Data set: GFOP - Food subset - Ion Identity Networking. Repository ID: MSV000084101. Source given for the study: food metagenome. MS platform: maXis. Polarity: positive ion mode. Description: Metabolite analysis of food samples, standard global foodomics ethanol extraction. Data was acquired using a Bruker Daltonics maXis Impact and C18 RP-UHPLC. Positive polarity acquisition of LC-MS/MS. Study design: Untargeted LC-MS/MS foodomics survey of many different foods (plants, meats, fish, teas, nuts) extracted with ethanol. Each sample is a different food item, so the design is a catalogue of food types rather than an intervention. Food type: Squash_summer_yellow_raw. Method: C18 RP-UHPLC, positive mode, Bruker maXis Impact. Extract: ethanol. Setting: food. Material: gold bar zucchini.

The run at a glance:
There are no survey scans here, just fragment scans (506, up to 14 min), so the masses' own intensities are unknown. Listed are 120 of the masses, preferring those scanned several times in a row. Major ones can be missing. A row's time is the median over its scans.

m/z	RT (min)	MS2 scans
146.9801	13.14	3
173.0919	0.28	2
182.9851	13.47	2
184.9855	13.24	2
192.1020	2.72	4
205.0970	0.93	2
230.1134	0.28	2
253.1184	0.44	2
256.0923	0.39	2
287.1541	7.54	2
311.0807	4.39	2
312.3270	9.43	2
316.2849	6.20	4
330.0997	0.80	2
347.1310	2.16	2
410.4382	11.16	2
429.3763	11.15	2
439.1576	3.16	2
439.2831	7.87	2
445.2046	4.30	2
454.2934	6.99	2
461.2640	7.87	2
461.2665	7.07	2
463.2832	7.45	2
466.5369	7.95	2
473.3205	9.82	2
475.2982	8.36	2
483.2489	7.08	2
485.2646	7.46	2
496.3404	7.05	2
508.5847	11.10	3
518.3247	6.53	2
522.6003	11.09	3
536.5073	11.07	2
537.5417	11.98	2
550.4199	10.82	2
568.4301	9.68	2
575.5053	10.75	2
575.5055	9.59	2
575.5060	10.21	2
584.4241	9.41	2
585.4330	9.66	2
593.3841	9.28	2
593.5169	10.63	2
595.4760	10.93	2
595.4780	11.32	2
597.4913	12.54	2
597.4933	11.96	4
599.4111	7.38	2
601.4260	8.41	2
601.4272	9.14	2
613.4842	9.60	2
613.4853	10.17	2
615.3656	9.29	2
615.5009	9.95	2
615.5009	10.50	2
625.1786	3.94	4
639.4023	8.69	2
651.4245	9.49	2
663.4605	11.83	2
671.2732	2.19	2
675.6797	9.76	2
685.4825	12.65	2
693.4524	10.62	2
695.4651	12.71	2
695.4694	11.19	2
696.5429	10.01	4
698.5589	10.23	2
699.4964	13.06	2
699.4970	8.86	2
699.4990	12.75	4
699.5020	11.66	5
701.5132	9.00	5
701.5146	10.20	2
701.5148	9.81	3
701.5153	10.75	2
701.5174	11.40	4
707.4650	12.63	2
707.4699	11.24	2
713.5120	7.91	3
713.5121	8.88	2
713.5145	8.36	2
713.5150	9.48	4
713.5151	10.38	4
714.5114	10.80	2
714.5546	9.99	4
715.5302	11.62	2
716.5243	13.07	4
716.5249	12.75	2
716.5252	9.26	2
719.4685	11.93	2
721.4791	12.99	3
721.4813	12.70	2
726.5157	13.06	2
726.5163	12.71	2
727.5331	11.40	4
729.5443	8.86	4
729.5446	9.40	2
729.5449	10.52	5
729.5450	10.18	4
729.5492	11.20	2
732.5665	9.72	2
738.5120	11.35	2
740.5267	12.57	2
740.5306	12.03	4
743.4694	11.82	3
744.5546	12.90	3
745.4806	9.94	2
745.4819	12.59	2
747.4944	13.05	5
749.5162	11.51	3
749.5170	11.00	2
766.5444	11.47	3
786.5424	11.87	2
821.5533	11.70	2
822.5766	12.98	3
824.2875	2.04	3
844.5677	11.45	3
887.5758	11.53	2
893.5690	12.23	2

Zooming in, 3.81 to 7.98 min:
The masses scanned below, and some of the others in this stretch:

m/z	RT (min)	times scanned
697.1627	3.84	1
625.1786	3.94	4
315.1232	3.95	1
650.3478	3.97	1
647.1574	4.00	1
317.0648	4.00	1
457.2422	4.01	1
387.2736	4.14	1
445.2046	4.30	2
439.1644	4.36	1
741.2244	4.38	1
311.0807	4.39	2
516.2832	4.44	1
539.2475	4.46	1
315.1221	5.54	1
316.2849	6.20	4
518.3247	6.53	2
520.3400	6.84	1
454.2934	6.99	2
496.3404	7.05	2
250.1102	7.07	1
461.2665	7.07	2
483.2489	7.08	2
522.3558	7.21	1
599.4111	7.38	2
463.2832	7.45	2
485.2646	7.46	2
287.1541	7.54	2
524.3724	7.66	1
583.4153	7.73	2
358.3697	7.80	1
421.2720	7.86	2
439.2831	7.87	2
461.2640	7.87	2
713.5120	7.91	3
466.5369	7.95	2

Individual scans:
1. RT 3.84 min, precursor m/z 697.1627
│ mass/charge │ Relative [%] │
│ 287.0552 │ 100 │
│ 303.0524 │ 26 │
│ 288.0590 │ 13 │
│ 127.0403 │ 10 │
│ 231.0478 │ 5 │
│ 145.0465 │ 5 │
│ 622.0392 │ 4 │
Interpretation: Ion C30H33O19+, likely [M+H]+ of C30H32O19; structure open. (p = 0.94). Class: Flavonoids.
Peak assignments:
287.0552: C15H11O6+
303.0524: C15H11O7+
Structure candidates for C30H32O19 [M+H]+, most likely first:
O=C(O)CC(=O)OCC1OC(OCC2OC(Oc3c(-c4ccc(O)cc4)oc4cc(O)cc(O)c4c3=O)C(O)C(O)C2O)C(O)C(O)C1O (in silico): 0.09
O=C(O)CC(=O)OCC1OC(Oc2c(-c3ccc(OC4OC(CO)C(O)C(O)C4O)cc3)oc3cc(O)cc(O)c3c2=O)C(O)C(O)C1O (in silico): 0.04
Kaempferol 3-(6''-malonylglucoside)-7-glucoside, O=C(O)CC(=O)OCC1OC(Oc2c(-c3ccc(O)cc3)oc3cc(OC4OC(CO)C(O)C(O)C4O)cc(O)c3c2=O)C(O)C(O)C1O: 0.04
none of these: 0.83

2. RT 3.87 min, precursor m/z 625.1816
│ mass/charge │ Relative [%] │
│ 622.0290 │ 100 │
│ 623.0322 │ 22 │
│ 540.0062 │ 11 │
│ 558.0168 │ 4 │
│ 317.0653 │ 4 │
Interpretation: Ion formula C28H33O16+; adduct and structure open. Some main peaks are unassigned, so the spectrum may be mixed.

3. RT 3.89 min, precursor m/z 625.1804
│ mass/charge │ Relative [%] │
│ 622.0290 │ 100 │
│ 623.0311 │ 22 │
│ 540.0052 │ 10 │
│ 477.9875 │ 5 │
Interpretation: Ion formula C28H33O16+; adduct and structure open. Some main peaks are unassigned, so the spectrum may be mixed.

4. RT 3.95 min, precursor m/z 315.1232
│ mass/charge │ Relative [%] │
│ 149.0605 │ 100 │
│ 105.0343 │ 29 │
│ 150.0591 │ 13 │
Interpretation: [M+H]+ of C18H18O5; probably Diethylene glycol dibenzoate, O=C(OCCOCCOC(=O)c1ccccc1)c1ccccc1 or a near isomer. (p = 0.89).
Peak assignments:
105.0343: C7H5O+
149.0605: C9H9O2+
Structure candidates for C18H18O5 [M+H]+, most likely first:
Diethylene glycol dibenzoate, O=C(OCCOCCOC(=O)c1ccccc1)c1ccccc1: 0.42
none of these: 0.58

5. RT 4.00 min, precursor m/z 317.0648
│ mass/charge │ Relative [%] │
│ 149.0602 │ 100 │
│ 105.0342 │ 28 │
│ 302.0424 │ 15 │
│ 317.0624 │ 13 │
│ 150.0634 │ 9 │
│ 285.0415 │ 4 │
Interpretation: Tentative composition C16H13O7+. (p = 0.76).
Peak assignments:
105.0342: C7H5O+
149.0602: C9H9O2+
285.0415: C15H9O6+ (loss of CH4O)
302.0424: C15H10O7+•
317.0624: C16H13O7+ (precursor)

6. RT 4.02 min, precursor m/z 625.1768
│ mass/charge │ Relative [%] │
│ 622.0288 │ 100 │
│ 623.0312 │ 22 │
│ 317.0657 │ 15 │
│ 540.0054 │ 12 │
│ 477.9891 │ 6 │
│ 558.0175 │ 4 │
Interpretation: Ion formula C28H33O16+; adduct and structure open. Some main peaks are unassigned, so the spectrum may be mixed.

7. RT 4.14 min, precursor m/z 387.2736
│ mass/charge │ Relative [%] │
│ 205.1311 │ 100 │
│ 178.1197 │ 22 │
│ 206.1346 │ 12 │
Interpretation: Ion formula C20H36N4NaO2+; adduct and structure open. (p = 0.98).
Peak assignments:
178.1197: C9H17NNaO+
205.1311: C10H18N2NaO+

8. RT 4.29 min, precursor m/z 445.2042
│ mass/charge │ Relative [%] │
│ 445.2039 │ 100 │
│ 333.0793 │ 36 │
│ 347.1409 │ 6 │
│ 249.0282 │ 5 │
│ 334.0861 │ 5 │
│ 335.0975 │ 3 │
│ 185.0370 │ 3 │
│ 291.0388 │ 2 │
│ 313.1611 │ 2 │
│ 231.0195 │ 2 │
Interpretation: Tentatively 1-Octen-3-yl primeveroside, C=CC(CCCCC)OC1OC(COC2OCC(O)C(O)C2O)C(O)C(O)C1O or a related isomer (C19H34O10, [M+Na]+). (p = 0.61).
Peak assignments:
313.1611: C14H26NaO6+
333.0793: C11H18NaO10+
445.2039: C19H34NaO10+ (precursor)
Structure candidates for C19H34O10 [M+Na]+, most likely first:
1-Octen-3-yl primeveroside, C=CC(CCCCC)OC1OC(COC2OCC(O)C(O)C2O)C(O)C(O)C1O: 0.33
none of these: 0.67

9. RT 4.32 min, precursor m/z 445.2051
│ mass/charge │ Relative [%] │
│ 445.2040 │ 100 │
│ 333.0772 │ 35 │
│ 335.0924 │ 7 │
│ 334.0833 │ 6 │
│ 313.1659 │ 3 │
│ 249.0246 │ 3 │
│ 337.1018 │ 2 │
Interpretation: Ion formula C19H34NaO10+; adduct and structure open. This scan alone may not settle the call.

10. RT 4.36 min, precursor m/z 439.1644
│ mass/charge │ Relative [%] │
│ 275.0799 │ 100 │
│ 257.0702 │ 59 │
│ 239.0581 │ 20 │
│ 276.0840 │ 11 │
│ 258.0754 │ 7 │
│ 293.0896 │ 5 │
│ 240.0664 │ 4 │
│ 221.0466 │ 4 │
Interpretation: Ranked ion formulas (unconfirmed): C19H27N4O6S+, score 0.16. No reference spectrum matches.

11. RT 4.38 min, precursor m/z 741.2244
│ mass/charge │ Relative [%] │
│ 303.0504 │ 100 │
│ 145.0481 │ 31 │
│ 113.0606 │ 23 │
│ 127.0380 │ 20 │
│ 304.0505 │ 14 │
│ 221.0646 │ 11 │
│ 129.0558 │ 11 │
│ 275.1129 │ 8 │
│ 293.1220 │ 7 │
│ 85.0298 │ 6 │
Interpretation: Ion formula C33H41O19+; adduct and structure open. (p = 0.99). Class: Flavonoids.
Peak assignments:
113.0606: C6H9O2+
129.0558: C6H9O3+
221.0646: C8H13O7+
275.1129: C12H19O7+
293.1220: C12H21O8+
303.0504: C15H11O7+

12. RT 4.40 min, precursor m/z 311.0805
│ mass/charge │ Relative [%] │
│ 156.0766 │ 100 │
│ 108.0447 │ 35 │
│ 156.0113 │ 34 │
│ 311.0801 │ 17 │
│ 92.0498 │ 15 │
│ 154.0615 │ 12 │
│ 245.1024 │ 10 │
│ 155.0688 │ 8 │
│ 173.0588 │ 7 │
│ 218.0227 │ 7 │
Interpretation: [M+H]+ of C12H14N4O4S, probably Sulfadimethoxine, COc1cc(NS(=O)(=O)c2ccc(N)cc2)nc(OC)n1. (p = 0.79). Class: Benzene and substituted derivatives.
Peak assignments:
92.0498: C6H6N+
108.0447: C6H6NO+
154.0615: C6H8N3O2+
156.0113: C6H6NO2S+
156.0766: C6H10N3O2+
218.0227: C6H8N3O4S+ (loss of C6H7N)
245.1024: C12H13N4O2+ (loss of H2O2S)
311.0801: C12H15N4O4S+ (precursor)
Structure candidates for C12H14N4O4S [M+H]+, most likely first:
Sulfadimethoxine, COc1cc(NS(=O)(=O)c2ccc(N)cc2)nc(OC)n1: 0.79
sulphamoprine, COc1cc(OC)nc(NS(=O)(=O)c2ccc(N)cc2)n1: 0.09
Sulfadoxine, COc1ncnc(NS(=O)(=O)c2ccc(N)cc2)c1OC: 0.05
none of these: 0.07

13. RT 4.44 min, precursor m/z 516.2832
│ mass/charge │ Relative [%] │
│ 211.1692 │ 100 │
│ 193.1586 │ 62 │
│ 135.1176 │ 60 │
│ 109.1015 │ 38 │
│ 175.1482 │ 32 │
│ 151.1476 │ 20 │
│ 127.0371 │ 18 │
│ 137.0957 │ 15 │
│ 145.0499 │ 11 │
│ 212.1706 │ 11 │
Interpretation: Small ions: 151.1476 C11H19+, 109.1015 C8H13+. No formula scored well. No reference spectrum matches.

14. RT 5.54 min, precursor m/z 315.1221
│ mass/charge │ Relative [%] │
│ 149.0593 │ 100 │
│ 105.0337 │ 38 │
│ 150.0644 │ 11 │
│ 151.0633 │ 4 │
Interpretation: [M+H]+ of C18H18O5; probably Diethylene glycol dibenzoate, O=C(OCCOCCOC(=O)c1ccccc1)c1ccccc1 or a near isomer. (p = 0.89).
Peak assignments:
105.0337: C7H5O+
149.0593: C9H9O2+
Structure candidates for C18H18O5 [M+H]+, most likely first:
Diethylene glycol dibenzoate, O=C(OCCOCCOC(=O)c1ccccc1)c1ccccc1: 0.42
none of these: 0.58

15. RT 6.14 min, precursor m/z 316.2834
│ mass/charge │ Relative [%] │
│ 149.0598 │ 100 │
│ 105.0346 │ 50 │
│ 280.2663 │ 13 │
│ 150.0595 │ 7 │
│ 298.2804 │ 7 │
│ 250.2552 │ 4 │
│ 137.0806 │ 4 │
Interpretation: Tentative composition C18H38NO3+.

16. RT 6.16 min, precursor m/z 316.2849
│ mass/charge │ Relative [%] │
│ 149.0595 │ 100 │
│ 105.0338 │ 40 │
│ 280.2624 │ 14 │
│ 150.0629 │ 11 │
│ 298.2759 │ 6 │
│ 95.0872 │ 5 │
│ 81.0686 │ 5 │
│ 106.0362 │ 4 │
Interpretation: Ion C18H38NO3+, likely [M+H]+ of C18H37NO3; structure open.

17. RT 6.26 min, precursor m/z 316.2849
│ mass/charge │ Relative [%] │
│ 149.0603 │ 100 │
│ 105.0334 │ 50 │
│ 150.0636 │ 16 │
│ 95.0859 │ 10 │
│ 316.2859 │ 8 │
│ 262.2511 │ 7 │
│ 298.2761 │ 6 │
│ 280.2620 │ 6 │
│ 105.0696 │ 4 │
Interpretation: Tentative composition C18H38NO3+.

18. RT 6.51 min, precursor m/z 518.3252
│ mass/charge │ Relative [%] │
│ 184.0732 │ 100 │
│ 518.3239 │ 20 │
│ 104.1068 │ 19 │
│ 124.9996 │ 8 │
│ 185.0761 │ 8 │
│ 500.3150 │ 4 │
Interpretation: Lipid: LPC 18:3 (C26H48NO7P, [M+H]+).
Peak assignments:
104.1068: C5H14NO+
124.9996: C2H6O4P+
184.0732: C5H15NO4P+
500.3150: C26H47NO6P+ (loss of H2O)
518.3239: C26H49NO7P+ (precursor)

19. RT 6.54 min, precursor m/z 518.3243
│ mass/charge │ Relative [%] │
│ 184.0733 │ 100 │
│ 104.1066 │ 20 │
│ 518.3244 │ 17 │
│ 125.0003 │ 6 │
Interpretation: LPC 18:3, C26H48NO7P, [M+H]+; lysophosphatidylcholine by its class-specific fragments.
Peak assignments:
104.1066: C5H14NO+
125.0003: C2H6O4P+
184.0733: C5H15NO4P+
518.3244: C26H49NO7P+ (precursor)

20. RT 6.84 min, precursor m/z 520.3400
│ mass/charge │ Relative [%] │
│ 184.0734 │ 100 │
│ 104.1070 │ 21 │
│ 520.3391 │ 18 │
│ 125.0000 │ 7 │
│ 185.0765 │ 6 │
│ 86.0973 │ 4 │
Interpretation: Fragments are those of a lysophosphatidylcholine. Mass fits LPC 18:2, C26H50NO7P, as [M+H]+. The chain is known only by its carbons and double bonds.
Peak assignments:
86.0973: C5H12N+
104.1070: C5H14NO+
125.0000: C2H6O4P+
184.0734: C5H15NO4P+
520.3391: C26H51NO7P+ (precursor)

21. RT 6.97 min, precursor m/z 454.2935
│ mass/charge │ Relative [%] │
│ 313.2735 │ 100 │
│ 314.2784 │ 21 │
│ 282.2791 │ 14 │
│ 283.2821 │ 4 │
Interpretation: Level 3: LPE 16:0 | C21H44NO7P | [M+H]+.
Peak assignments:
282.2791: C18H36NO+
313.2735: C19H37O3+

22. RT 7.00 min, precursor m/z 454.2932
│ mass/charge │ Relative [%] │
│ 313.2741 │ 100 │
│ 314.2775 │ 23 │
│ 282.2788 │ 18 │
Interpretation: [M+H]+ of LPE 16:0, C21H44NO7P (rule-based lipid annotation).
Peak assignments:
282.2788: C18H36NO+
313.2741: C19H37O3+

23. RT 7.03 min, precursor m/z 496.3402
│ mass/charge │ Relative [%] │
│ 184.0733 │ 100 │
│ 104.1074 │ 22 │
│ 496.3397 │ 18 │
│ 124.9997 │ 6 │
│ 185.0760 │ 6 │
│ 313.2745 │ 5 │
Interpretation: Level 3: LPC 16:0 | C24H50NO7P | [M+H]+.
Peak assignments:
104.1074: C5H14NO+
124.9997: C2H6O4P+
184.0733: C5H15NO4P+
313.2745: C19H37O3+
496.3397: C24H51NO7P+ (precursor)

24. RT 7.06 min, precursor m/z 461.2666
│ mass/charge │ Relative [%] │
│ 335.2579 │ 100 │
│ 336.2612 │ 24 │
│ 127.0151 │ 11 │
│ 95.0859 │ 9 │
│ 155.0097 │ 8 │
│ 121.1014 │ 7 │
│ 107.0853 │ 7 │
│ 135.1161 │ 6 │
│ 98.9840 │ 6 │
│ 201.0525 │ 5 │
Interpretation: Ion C23H42O7P+, likely [M+H]+ of C23H41O7P; structure open. (p = 1.00). Class: Glycerophospholipids.
Peak assignments:
95.0859: C7H11+
98.9840: H4O4P+
107.0853: C8H11+
121.1014: C9H13+
127.0151: C2H8O4P+
155.0097: C3H8O5P+
201.0525: C5H14O6P+
335.2579: C21H35O3+
Structure candidates for C23H41O7P [M+H]+, most likely first:
CCC=CCC=CCC=CCCCCCCCC(=O)OCC(O)COP(=O)(O)OCC: 0.44
CCC=CCC=CCC=CCCCCCCCC(=O)OC(CO)COP(=O)(O)OCC (in silico): 0.04
none of these: 0.52

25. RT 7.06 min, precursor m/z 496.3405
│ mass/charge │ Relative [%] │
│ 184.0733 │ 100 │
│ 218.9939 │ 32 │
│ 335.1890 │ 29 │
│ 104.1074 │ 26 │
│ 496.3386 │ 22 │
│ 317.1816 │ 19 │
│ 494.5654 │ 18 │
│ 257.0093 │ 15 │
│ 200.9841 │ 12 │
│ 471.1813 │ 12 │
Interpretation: Level 3: LPC 16:0 | C24H50NO7P | [M+H]+.
Peak assignments:
104.1074: C5H14NO+
184.0733: C5H15NO4P+
496.3386: C24H51NO7P+ (precursor)

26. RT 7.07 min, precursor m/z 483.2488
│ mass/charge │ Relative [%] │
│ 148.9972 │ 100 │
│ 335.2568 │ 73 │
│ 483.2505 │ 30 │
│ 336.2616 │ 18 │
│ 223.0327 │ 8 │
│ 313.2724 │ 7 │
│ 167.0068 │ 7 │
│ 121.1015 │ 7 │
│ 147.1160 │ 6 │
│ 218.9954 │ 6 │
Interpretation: Elutes with scan 24, and the two masses fit one molecule, C23H41O7P, as [M+H]+ there and [M+Na]+ here. The ion is then C23H41NaO7P+.
Peak assignments:
121.1015: C9H13+
148.9972: C2H7NaO4P+
313.2724: C19H37O3+
483.2505: C23H41NaO7P+ (precursor)
Structure candidates for C23H41O7P [M+Na]+, most likely first:
CCC=CCC=CCC=CCCCCCCCC(=O)OCC(O)COP(=O)(O)OCC: 0.43
CCC=CCC=CCC=CCCCCCCCC(=O)OC(CO)COP(=O)(O)OCC (in silico): 0.03
none of these: 0.54

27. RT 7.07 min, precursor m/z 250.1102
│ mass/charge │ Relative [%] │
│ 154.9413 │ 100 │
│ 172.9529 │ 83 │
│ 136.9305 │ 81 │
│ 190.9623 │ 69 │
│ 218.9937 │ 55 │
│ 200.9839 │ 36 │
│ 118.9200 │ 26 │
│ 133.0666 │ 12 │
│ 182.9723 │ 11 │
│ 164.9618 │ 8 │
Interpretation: No formula scored well. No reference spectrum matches.

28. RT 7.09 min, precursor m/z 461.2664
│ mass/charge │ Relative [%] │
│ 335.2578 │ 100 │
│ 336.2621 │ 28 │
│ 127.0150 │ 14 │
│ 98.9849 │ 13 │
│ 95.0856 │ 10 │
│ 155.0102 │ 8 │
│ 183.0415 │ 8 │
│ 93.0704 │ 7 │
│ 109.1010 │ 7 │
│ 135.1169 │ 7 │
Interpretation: Ion C23H42O7P+, likely [M+H]+ of C23H41O7P; structure open. (p = 1.00). Class: Glycerophospholipids.
Peak assignments:
93.0704: C7H9+
95.0856: C7H11+
98.9849: H4O4P+
109.1010: C8H13+
127.0150: C2H8O4P+
155.0102: C3H8O5P+
183.0415: C5H12O5P+
335.2578: C21H35O3+
Structure candidates for C23H41O7P [M+H]+, most likely first:
CCC=CCC=CCC=CCCCCCCCC(=O)OCC(O)COP(=O)(O)OCC: 0.44
CCC=CCC=CCC=CCCCCCCCC(=O)OC(CO)COP(=O)(O)OCC (in silico): 0.04
none of these: 0.52

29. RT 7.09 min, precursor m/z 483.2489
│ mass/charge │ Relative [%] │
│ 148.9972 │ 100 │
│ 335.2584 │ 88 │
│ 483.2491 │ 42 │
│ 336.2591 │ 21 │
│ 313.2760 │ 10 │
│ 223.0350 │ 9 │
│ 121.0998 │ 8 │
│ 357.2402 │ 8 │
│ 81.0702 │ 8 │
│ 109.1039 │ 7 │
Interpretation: Comes out with scan 24, and the two masses fit one molecule, C23H41O7P, as [M+H]+ there and [M+Na]+ here. That would make the ion C23H41NaO7P+.
Peak assignments:
81.0702: C6H9+
148.9972: C2H7NaO4P+
223.0350: C5H13NaO6P+
313.2760: C19H37O3+
483.2491: C23H41NaO7P+ (precursor)
Structure candidates for C23H41O7P [M+Na]+, most likely first:
CCC=CCC=CCC=CCCCCCCCC(=O)OCC(O)COP(=O)(O)OCC: 0.43
CCC=CCC=CCC=CCCCCCCCC(=O)OC(CO)COP(=O)(O)OCC (in silico): 0.03
none of these: 0.54

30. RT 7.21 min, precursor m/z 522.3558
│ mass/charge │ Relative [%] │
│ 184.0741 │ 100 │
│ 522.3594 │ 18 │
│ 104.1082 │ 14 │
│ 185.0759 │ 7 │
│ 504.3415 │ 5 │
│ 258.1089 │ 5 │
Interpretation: Fragments are those of a lysophosphatidylcholine. Mass fits LPC 18:1, C26H52NO7P, as [M+H]+.
Peak assignments:
104.1082: C5H14NO+
184.0741: C5H15NO4P+
258.1089: C8H21NO6P+
522.3594: C26H53NO7P+ (precursor)

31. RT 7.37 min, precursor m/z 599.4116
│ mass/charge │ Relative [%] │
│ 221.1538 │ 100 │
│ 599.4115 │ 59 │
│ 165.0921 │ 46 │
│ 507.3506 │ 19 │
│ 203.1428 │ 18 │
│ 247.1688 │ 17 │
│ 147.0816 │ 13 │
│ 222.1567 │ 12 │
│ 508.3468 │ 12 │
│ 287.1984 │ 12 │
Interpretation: Tentative composition C40H55O4+. (p = 0.76). Class: Prenol lipids.
Peak assignments:
147.0816: C10H11O+
165.0921: C10H13O2+
203.1428: C14H19O+
221.1538: C14H21O2+
247.1688: C16H23O2+
507.3506: C33H47O4+ (loss of C7H8)
599.4115: C40H55O4+ (precursor)

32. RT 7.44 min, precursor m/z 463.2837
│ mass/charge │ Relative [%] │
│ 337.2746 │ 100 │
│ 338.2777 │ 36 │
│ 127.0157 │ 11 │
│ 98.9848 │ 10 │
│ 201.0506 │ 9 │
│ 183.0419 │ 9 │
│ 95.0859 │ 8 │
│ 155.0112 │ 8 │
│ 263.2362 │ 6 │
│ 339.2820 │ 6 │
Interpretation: Tentatively CCCCCC=CCC=CCCCCCCCC(=O)OCC(O)COP(=O)(O)OCC or a related isomer (C23H43O7P, [M+H]+). (p = 0.52). Class: Glycerophospholipids.
Peak assignments:
95.0859: C7H11+
98.9848: H4O4P+
127.0157: C2H8O4P+
155.0112: C3H8O5P+
183.0419: C5H12O5P+
263.2362: C18H31O+
337.2746: C21H37O3+
Structure candidates for C23H43O7P [M+H]+, most likely first:
CCCCCC=CCC=CCCCCCCCC(=O)OCC(O)COP(=O)(O)OCC: 0.41
CCCCCC=CCC=CCCCCCCCC(=O)OC(CO)COP(=O)(O)OCC (in silico): 0.05
none of these: 0.54

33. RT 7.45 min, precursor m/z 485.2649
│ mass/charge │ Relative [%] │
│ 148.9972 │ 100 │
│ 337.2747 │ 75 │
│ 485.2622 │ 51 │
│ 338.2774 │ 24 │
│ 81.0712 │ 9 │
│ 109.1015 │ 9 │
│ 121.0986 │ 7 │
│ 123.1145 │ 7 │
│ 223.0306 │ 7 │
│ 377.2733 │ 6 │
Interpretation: Elutes with scan 32, and the two masses fit one molecule, C23H43O7P, as [M+H]+ there and [M+Na]+ here. Tentatively CCCCCC=CCC=CCCCCCCCC(=O)OCC(O)COP(=O)(O)OCC or a related isomer (C23H43O7P, [M+Na]+). (p = 0.52). Class: Glycerophospholipids.
Peak assignments:
109.1015: C8H13+
148.9972: C2H7NaO4P+
337.2747: C21H37O3+
485.2622: C23H43NaO7P+ (precursor)
Structure candidates for C23H43O7P [M+Na]+, most likely first:
CCCCCC=CCC=CCCCCCCCC(=O)OCC(O)COP(=O)(O)OCC: 0.35
CCCCCC=CCC=CCCCCCCCC(=O)OCC(O)COP(=O)(OC)OC (in silico): 0.07
none of these: 0.58

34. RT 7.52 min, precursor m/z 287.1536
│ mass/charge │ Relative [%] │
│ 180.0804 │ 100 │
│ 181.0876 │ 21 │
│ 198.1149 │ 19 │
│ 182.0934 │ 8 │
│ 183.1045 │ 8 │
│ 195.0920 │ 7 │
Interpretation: Tentative composition C20H19N2+. (p = 0.72).
Peak assignments:
180.0804: C13H10N+
195.0920: C13H11N2+ (loss of C7H8)
198.1149: C13H14N2+•

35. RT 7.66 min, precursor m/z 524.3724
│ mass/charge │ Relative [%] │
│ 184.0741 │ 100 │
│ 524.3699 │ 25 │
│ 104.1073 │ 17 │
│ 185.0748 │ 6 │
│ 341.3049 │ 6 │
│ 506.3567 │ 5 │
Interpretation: Fragments are those of a lysophosphatidylcholine. Mass fits LPC 18:0, C26H54NO7P, as [M+H]+.
Peak assignments:
104.1073: C5H14NO+
184.0741: C5H15NO4P+
341.3049: C21H41O3+
524.3699: C26H55NO7P+ (precursor)

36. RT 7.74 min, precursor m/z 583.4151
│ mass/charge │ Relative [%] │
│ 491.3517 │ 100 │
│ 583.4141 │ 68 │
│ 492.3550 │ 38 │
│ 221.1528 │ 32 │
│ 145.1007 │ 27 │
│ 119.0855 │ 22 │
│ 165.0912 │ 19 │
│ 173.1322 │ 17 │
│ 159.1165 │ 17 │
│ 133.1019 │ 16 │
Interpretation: Tentative composition C40H55O3+. (p = 0.60).
Peak assignments:
119.0855: C9H11+
133.1019: C10H13+
145.1007: C11H13+
159.1165: C12H15+
165.0912: C10H13O2+
173.1322: C13H17+
221.1528: C14H21O2+
491.3517: C33H47O3+ (loss of C7H8)
583.4141: C40H55O3+ (precursor)
Structure candidates for C40H54O3 [M+H]+, most likely first:
Cyclodiadinoxanthin, CC(C#CC1=C(C)CC(O)CC1(C)C)=CC=CC(C)=CC=CC=C(C)C=CC=C(C)C=CC12OC(CC1(C)C)CC2(C)O: 0.09
Adonixanthin, CC(C=CC=C(C)C=CC1=C(C)CC(O)CC1(C)C)=CC=CC=C(C)C=CC=C(C)C=CC1=C(C)C(=O)C(O)CC1(C)C: 0.08
CC(C#CC1=C(C)CC(O)CC1(C)C)=CC=CC(C)=CC=CC=C(C)C=CC=C(C)C=CC(=O)C1(C)CC(O)CC1(C)C (in silico): 0.05
none of these: 0.78

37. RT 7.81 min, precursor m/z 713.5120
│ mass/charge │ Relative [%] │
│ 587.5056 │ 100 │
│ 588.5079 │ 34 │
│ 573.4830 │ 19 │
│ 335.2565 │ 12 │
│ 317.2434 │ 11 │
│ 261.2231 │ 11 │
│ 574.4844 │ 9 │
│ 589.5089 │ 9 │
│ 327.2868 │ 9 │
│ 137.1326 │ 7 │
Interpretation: Ion C40H74O8P+, likely [M+H]+ of C40H73O8P; structure open. (p = 0.96).
Peak assignments:
137.1326: C10H17+
261.2231: C18H29O+
335.2565: C21H35O3+
587.5056: C38H67O4+

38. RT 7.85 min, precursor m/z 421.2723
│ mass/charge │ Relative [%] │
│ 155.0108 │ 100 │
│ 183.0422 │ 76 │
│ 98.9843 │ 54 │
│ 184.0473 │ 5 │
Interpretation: Tentative composition C21H42O6P+. (p = 0.58).
Peak assignments:
98.9843: H4O4P+
155.0108: C3H8O5P+
183.0422: C5H12O5P+

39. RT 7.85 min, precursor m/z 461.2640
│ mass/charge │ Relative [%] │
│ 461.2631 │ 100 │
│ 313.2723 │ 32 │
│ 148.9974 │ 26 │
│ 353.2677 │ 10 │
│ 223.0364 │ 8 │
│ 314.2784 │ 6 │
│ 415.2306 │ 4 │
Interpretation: Tentatively CCCCCCCCCCCCCCCC(=O)OCC(O)COP(=O)(O)OCC or a related isomer (C21H43O7P, [M+Na]+). (p = 0.67). Class: Glycerophospholipids.
Peak assignments:
148.9974: C2H7NaO4P+
313.2723: C19H37O3+
461.2631: C21H43NaO7P+ (precursor)

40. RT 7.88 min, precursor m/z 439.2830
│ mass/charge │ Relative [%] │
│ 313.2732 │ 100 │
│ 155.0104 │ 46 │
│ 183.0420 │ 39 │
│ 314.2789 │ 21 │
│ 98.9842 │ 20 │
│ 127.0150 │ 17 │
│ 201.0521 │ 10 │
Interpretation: Appears at about the same time as scan 39, and the two masses fit one molecule, C21H43O7P, as [M+Na]+ there and [M+H]+ here. Tentatively CCCCCCCCCCCCCCCC(=O)OCC(O)COP(=O)(O)OCC or a related isomer (C21H43O7P, [M+H]+). (p = 0.69). Class: Glycerophospholipids.
Peak assignments:
98.9842: H4O4P+
127.0150: C2H8O4P+
155.0104: C3H8O5P+
183.0420: C5H12O5P+
201.0521: C5H14O6P+
313.2732: C19H37O3+

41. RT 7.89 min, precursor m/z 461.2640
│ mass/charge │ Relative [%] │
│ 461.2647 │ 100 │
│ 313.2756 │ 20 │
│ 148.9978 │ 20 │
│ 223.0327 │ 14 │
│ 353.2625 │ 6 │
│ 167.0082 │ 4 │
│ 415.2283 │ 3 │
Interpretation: Tentatively CCCCCCCCCCCCCCCC(=O)OCC(O)COP(=O)(O)OCC or a related isomer (C21H43O7P, [M+Na]+). (p = 0.66).
Peak assignments:
148.9978: C2H7NaO4P+
167.0082: C2H9NaO5P+
313.2756: C19H37O3+
461.2647: C21H43NaO7P+ (precursor)

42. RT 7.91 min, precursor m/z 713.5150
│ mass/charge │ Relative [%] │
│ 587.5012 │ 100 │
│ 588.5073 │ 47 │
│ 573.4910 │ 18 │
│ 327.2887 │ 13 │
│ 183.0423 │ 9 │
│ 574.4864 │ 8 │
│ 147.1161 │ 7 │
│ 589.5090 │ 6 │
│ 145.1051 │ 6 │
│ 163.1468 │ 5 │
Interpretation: Ion C40H74O8P+, likely [M+H]+ of C40H73O8P; structure open. (p = 0.95). Class: Glycerophospholipids.
Peak assignments:
147.1161: C11H15+
183.0423: C5H12O5P+
327.2887: C20H39O3+
573.4910: C37H65O4+
587.5012: C38H67O4+

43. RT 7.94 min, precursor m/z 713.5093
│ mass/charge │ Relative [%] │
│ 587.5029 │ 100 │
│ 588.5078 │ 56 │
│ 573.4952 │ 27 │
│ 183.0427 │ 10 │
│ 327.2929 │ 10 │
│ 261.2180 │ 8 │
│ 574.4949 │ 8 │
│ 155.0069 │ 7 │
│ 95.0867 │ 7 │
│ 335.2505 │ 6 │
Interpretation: Ion C40H74O8P+, likely [M+H]+ of C40H73O8P; structure open. (p = 0.96). Class: Glycerophospholipids.
Peak assignments:
95.0867: C7H11+
183.0427: C5H12O5P+
587.5029: C38H67O4+

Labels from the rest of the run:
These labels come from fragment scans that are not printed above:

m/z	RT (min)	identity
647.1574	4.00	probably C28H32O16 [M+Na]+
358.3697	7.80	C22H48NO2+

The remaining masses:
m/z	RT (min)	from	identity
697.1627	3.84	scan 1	probably C30H32O19 [M+H]+
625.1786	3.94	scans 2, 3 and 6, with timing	probably [M+H]+ of the molecule that gives 647.1574 (C28H32O16)
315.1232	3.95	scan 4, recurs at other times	likely Diethylene glycol dibenzoate or an isomer, C18H18O5 [M+H]+, usually a lab contaminant (perhaps background, or a peak's tail)
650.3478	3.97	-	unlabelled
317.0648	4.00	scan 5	tentatively C16H13O7+
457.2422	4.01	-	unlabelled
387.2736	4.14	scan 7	C20H36N4NaO2+
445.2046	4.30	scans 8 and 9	tentatively 1-Octen-3-yl primeveroside or an isomer, C19H34O10 [M+Na]+
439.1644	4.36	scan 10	unlabelled
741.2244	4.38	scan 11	C33H41O19+
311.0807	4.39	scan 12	likely Sulfadimethoxine, C12H14N4O4S [M+H]+, often an added standard
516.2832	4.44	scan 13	unlabelled
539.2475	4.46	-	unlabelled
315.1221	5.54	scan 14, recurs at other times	likely Diethylene glycol dibenzoate or an isomer, C18H18O5 [M+H]+, usually a lab contaminant (perhaps background, or a peak's tail)
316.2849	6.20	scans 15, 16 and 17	probably C18H37NO3 [M+H]+
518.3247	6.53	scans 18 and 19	LPC 18:3, C26H48NO7P [M+H]+
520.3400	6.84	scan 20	LPC 18:2, C26H50NO7P [M+H]+
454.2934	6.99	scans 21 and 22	LPE 16:0, C21H44NO7P [M+H]+
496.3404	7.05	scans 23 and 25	LPC 16:0, C24H50NO7P [M+H]+
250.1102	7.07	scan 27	unlabelled
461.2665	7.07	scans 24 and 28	probably C23H41O7P [M+H]+
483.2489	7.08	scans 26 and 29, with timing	probably [M+Na]+ of the molecule that gives 461.2665 (C23H41O7P)
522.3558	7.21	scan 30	LPC 18:1, C26H52NO7P [M+H]+
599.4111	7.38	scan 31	tentatively C40H55O4+
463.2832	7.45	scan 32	tentatively CCCCCC=CCC=CCCCCCCCC(=O)OCC(O)COP(=O)(O)OCC or an isomer, C23H43O7P [M+H]+
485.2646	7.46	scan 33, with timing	probably [M+Na]+ of the molecule that gives 463.2832 (tentatively CCCCCC=CCC=CCCCCCCCC(=O)OCC(O)COP(=O)(O)OCC or an isomer)
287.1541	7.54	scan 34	tentatively C20H19N2+
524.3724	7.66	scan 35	LPC 18:0, C26H54NO7P [M+H]+
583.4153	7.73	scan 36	tentatively C40H55O3+
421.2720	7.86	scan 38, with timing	probably [M+H-H2O]+ of the molecule that gives 439.2831 (tentatively CCCCCCCCCCCCCCCC(=O)OCC(O)COP(=O)(O)OCC or an isomer)
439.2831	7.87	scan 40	tentatively CCCCCCCCCCCCCCCC(=O)OCC(O)COP(=O)(O)OCC or an isomer, C21H43O7P [M+H]+
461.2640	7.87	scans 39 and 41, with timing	probably [M+Na]+ of the molecule that gives 439.2831 (tentatively CCCCCCCCCCCCCCCC(=O)OCC(O)COP(=O)(O)OCC or an isomer)
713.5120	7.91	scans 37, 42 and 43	probably C40H73O8P [M+H]+
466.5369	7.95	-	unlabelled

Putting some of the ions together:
- At 4.00 min, 2 masses probably come from one molecule, C28H32O16: 647.1574 [M+Na]+ and 625.1786 [M+H]+.
- At 7.07 min, 2 masses probably come from one molecule, C23H41O7P: 461.2665 [M+H]+ and 483.2489 [M+Na]+.
- At 7.45 min, 2 masses probably come from one molecule, tentatively CCCCCC=CCC=CCCCCCCCC(=O)OCC(O)COP(=O)(O)OCC or an isomer (C23H43O7P): 463.2832 [M+H]+ and 485.2646 [M+Na]+.
- At 7.87 min, 3 masses probably come from one molecule, tentatively CCCCCCCCCCCCCCCC(=O)OCC(O)COP(=O)(O)OCC or an isomer (C21H43O7P): 439.2831 [M+H]+, 461.2640 [M+Na]+ and 421.2720 [M+H-H2O]+.